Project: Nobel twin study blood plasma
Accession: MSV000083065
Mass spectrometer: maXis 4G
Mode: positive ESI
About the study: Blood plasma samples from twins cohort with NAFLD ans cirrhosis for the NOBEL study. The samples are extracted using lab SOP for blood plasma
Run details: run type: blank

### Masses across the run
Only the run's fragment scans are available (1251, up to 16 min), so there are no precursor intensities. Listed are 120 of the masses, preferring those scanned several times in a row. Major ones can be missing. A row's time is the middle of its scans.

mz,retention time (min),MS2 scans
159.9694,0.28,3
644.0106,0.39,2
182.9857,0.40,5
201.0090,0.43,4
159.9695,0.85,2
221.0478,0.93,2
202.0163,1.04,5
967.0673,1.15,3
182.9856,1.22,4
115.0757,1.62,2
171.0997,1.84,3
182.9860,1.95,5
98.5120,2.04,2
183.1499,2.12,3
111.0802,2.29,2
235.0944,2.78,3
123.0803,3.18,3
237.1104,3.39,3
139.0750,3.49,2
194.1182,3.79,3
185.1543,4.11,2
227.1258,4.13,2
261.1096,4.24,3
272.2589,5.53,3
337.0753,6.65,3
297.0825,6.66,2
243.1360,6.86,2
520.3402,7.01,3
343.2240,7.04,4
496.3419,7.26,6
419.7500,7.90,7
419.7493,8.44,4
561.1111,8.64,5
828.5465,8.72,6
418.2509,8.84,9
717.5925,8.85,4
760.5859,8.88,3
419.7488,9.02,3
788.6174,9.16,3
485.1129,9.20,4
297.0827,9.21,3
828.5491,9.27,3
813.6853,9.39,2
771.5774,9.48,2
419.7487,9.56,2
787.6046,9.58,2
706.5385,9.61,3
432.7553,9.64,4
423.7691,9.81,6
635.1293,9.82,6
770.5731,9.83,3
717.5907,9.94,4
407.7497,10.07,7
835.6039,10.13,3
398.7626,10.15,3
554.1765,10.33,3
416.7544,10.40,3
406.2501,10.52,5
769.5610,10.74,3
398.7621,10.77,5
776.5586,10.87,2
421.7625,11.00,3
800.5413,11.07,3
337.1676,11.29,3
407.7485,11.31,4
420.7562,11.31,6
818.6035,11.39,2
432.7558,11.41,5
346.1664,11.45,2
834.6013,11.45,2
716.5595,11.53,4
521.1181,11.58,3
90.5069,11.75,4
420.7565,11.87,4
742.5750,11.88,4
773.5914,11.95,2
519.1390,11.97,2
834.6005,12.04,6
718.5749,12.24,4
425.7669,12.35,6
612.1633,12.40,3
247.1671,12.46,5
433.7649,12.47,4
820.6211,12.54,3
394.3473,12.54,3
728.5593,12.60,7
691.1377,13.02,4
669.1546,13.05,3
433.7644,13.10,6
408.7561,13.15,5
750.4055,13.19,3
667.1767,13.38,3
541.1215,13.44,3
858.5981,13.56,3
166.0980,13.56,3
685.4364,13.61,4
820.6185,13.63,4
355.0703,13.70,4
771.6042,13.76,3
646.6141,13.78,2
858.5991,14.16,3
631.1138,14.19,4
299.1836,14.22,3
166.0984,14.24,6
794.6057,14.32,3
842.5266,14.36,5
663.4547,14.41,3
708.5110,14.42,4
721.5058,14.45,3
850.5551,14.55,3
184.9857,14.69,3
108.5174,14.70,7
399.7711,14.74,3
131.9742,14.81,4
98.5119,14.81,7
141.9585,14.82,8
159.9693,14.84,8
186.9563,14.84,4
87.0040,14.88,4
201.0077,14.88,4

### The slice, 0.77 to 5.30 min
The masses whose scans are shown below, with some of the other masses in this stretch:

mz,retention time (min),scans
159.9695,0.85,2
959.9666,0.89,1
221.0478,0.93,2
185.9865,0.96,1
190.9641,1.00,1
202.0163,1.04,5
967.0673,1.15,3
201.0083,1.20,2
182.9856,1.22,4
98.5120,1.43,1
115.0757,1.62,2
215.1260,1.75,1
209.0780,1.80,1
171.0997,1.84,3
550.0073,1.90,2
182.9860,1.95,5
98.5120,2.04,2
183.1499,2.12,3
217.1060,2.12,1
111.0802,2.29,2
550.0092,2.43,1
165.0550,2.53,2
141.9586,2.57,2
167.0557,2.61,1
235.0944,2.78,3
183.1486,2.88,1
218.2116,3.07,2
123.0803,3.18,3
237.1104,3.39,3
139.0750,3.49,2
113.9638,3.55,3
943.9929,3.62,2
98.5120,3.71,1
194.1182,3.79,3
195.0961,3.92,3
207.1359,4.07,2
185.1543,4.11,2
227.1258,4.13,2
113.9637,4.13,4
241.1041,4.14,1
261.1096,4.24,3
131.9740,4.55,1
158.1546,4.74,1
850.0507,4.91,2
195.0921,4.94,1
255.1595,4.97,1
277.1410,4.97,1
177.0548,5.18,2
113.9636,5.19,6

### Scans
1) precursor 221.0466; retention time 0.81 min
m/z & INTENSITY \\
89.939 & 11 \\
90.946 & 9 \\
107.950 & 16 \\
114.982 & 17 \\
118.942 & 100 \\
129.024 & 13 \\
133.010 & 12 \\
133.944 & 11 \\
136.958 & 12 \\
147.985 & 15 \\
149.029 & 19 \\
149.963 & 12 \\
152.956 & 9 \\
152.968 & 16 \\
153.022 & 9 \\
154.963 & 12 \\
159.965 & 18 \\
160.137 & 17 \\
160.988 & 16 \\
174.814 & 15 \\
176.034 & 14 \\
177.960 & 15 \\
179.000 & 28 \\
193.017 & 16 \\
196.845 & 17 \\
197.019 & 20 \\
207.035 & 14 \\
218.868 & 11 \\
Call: Reads as inorganic or metal-containing ion.

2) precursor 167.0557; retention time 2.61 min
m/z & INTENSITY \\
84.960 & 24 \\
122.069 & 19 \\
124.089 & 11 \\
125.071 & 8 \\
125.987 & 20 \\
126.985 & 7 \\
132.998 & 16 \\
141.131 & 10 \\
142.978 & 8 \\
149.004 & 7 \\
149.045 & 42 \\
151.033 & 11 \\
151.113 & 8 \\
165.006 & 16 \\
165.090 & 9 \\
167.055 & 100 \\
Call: Precursor loses H2O to 149.045.

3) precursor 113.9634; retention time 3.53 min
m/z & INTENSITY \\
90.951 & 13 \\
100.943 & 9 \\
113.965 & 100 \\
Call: Likely iron adduct ion: FeC2H4NO+. A better scan would help confirm this.

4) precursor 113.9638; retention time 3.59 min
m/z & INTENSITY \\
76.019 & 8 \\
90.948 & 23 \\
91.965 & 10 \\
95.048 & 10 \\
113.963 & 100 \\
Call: Likely iron adduct ion: FeC2H4NO+. A better scan would help confirm this.

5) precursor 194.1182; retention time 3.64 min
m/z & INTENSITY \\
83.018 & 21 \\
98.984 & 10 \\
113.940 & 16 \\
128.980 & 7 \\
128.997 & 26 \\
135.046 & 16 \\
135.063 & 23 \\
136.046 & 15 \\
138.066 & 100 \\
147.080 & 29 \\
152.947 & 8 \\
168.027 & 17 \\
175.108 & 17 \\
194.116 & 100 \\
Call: Best ion formula, uncertain: C11H16NO2+. A better scan would help confirm this.

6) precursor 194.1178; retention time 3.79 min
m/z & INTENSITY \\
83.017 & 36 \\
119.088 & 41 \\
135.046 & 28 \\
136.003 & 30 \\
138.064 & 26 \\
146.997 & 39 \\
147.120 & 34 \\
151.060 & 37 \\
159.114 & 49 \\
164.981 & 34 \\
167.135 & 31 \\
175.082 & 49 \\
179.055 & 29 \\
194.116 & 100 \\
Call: The ion is C11H16NO2+. A better scan would help confirm this. Much of the strong signal is not assigned to this ion.

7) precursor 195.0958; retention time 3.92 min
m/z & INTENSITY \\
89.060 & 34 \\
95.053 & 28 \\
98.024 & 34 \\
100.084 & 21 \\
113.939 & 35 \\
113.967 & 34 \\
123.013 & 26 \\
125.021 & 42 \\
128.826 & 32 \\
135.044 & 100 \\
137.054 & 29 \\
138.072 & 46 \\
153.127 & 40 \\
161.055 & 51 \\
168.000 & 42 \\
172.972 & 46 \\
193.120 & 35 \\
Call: No annotation.

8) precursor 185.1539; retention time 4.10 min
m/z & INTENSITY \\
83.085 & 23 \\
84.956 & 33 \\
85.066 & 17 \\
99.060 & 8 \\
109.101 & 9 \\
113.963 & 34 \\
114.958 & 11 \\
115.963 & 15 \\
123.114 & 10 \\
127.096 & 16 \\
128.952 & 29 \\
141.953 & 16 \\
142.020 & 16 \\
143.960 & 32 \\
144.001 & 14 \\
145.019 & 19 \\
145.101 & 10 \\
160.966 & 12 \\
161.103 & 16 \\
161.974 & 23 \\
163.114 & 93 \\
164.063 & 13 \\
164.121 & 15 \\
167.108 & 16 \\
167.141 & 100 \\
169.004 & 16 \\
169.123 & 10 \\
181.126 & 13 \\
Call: Best ion formula, uncertain: C11H21O2+. Much of the strong signal is not assigned to this ion.

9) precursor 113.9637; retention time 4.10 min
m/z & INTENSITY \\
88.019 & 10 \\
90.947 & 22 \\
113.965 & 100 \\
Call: Likely iron adduct ion: FeC2H4NO+. A better scan would help confirm this.

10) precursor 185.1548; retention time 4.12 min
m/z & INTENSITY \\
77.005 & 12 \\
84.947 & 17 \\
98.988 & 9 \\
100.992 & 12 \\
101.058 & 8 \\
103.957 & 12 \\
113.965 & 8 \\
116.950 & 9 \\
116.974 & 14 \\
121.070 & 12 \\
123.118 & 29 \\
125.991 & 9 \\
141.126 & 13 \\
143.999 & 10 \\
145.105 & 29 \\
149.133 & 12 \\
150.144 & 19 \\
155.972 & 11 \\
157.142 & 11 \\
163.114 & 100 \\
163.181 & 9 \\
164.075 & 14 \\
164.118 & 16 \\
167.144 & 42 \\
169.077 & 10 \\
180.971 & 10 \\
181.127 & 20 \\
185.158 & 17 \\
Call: Best ion formula, uncertain: C11H21O2+. A better scan would help confirm this. Much of the strong signal is not assigned to this ion.

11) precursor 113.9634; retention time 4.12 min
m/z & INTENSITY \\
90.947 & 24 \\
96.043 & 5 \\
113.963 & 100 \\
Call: Likely iron adduct ion: FeC2H4NO+. A better scan would help confirm this.

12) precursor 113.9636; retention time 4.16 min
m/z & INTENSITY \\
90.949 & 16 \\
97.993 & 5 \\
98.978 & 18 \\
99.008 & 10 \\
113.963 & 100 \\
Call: Reads as inorganic or metal-containing ion.

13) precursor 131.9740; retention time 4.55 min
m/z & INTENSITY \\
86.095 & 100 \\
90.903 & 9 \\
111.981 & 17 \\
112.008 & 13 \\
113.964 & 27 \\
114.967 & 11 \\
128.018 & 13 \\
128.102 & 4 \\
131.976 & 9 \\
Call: Likely iron adduct ion: FeC2H6NO2+. A better scan would help confirm this.

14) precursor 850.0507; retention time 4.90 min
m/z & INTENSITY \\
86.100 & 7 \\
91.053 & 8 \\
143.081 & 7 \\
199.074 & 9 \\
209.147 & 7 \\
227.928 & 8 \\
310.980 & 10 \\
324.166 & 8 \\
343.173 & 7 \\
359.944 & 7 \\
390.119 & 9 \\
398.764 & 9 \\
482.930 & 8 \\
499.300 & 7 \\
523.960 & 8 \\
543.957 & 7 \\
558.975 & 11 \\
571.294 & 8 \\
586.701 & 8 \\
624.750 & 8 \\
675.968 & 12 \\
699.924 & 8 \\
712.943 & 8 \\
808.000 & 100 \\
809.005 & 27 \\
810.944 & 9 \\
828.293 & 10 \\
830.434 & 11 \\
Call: Precursor loses C3H6 to 808.000.

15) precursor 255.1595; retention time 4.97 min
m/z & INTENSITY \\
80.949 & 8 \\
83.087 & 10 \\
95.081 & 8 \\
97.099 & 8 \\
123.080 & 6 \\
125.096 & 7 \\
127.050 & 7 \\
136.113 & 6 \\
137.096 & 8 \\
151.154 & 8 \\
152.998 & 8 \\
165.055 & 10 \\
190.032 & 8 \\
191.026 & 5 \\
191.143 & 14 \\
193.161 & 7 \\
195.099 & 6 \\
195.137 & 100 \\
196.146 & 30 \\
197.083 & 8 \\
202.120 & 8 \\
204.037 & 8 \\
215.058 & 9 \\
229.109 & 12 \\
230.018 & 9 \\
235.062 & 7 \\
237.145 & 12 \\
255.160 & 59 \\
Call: Best ion formula, uncertain: C14H23O4+.

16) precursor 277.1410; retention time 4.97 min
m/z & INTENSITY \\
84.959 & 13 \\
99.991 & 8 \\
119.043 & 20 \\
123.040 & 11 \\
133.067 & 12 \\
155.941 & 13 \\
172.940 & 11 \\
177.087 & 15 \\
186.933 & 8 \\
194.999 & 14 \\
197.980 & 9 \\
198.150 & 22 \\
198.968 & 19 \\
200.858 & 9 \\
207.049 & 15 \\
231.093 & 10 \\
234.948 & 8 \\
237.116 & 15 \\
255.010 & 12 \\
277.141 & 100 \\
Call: The ion is C14H22NaO4+. This ion alone may not settle the call.

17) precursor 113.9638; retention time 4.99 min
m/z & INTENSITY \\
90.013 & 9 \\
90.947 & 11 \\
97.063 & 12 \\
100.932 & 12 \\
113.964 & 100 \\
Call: Reads as inorganic or metal-containing ion. A better scan would help confirm this.

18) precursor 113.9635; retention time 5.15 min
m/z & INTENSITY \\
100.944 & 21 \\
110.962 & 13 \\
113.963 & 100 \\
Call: Likely iron adduct ion: FeC2H4NO+. A better scan would help confirm this.

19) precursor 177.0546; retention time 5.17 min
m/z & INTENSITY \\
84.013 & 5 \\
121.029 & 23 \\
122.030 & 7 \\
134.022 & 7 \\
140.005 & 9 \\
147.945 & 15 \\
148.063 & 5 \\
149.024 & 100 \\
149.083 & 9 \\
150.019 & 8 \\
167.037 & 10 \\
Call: Tentatively Monoethyl phthalate, CCOC(=O)c1ccccc1C(=O)O (C10H10O4, [M+H-H2O]+). Class: Benzene and substituted derivatives. A better scan would help confirm this.
Peaks:
  121.029 C7H5O2+
  149.024 C8H5O3+
Chance of each structure for C10H10O4 [M+H-H2O]+:
  Monoethyl phthalate, CCOC(=O)c1ccccc1C(=O)O (0.56)
  something else (0.44)

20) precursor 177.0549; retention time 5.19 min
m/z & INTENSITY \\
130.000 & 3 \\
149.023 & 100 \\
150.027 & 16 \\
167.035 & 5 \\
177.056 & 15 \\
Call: Tentatively Monoethyl phthalate, CCOC(=O)c1ccccc1C(=O)O (C10H10O4, [M+H-H2O]+). A better scan would help confirm this.
Peaks:
  149.023 C8H5O3+
  177.056 C10H9O3+ precursor
Chance of each structure for C10H10O4 [M+H-H2O]+:
  Monoethyl phthalate, CCOC(=O)c1ccccc1C(=O)O (0.70)
  something else (0.30)

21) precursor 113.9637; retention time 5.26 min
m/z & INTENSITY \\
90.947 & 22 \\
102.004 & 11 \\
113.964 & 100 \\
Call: Reads as inorganic or metal-containing ion. A better scan would help confirm this.

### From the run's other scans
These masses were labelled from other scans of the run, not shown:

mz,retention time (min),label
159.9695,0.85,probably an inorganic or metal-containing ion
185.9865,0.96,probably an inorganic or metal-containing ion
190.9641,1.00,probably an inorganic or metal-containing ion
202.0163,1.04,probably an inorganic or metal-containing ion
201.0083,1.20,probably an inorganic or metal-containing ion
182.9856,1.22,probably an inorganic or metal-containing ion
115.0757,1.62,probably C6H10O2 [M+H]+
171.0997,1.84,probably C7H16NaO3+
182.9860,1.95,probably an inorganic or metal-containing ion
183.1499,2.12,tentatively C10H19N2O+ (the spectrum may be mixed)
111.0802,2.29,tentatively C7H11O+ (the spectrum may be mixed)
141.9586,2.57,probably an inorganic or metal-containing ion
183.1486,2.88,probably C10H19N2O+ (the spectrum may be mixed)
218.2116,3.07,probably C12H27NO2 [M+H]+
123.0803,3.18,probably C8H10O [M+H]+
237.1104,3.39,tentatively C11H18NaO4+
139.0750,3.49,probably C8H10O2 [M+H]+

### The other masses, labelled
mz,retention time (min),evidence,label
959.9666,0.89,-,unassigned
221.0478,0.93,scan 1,probably an inorganic or metal-containing ion
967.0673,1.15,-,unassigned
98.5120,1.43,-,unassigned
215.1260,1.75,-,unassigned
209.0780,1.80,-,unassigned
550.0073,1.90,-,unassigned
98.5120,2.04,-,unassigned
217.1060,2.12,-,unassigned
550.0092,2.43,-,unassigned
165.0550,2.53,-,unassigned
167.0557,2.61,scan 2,unassigned
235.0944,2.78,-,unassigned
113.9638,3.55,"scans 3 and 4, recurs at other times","probably an iron adduct ion (perhaps background, or a peak's tail)"
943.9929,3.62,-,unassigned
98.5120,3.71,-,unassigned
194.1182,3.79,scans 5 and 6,tentatively C11H16NO2+
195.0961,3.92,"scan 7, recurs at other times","unassigned (perhaps background, or a peak's tail)"
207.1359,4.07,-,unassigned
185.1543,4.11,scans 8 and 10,tentatively C11H21O2+ (the spectrum may be mixed)
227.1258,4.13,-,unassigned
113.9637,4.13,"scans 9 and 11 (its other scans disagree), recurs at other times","probably an iron adduct ion (perhaps background, or a peak's tail)"
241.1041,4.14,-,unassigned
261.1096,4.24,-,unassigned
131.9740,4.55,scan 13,probably an iron adduct ion
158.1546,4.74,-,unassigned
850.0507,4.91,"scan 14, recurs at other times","unassigned (perhaps background, or a peak's tail)"
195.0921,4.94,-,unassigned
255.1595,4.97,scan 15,tentatively C14H23O4+
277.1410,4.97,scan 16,probably C14H22NaO4+
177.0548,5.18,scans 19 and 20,"tentatively Monoethyl phthalate, C10H10O4 [M+H-H2O]+, usually a lab contaminant"
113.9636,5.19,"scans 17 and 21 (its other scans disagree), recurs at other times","probably an inorganic or metal-containing ion (perhaps background, or a peak's tail)"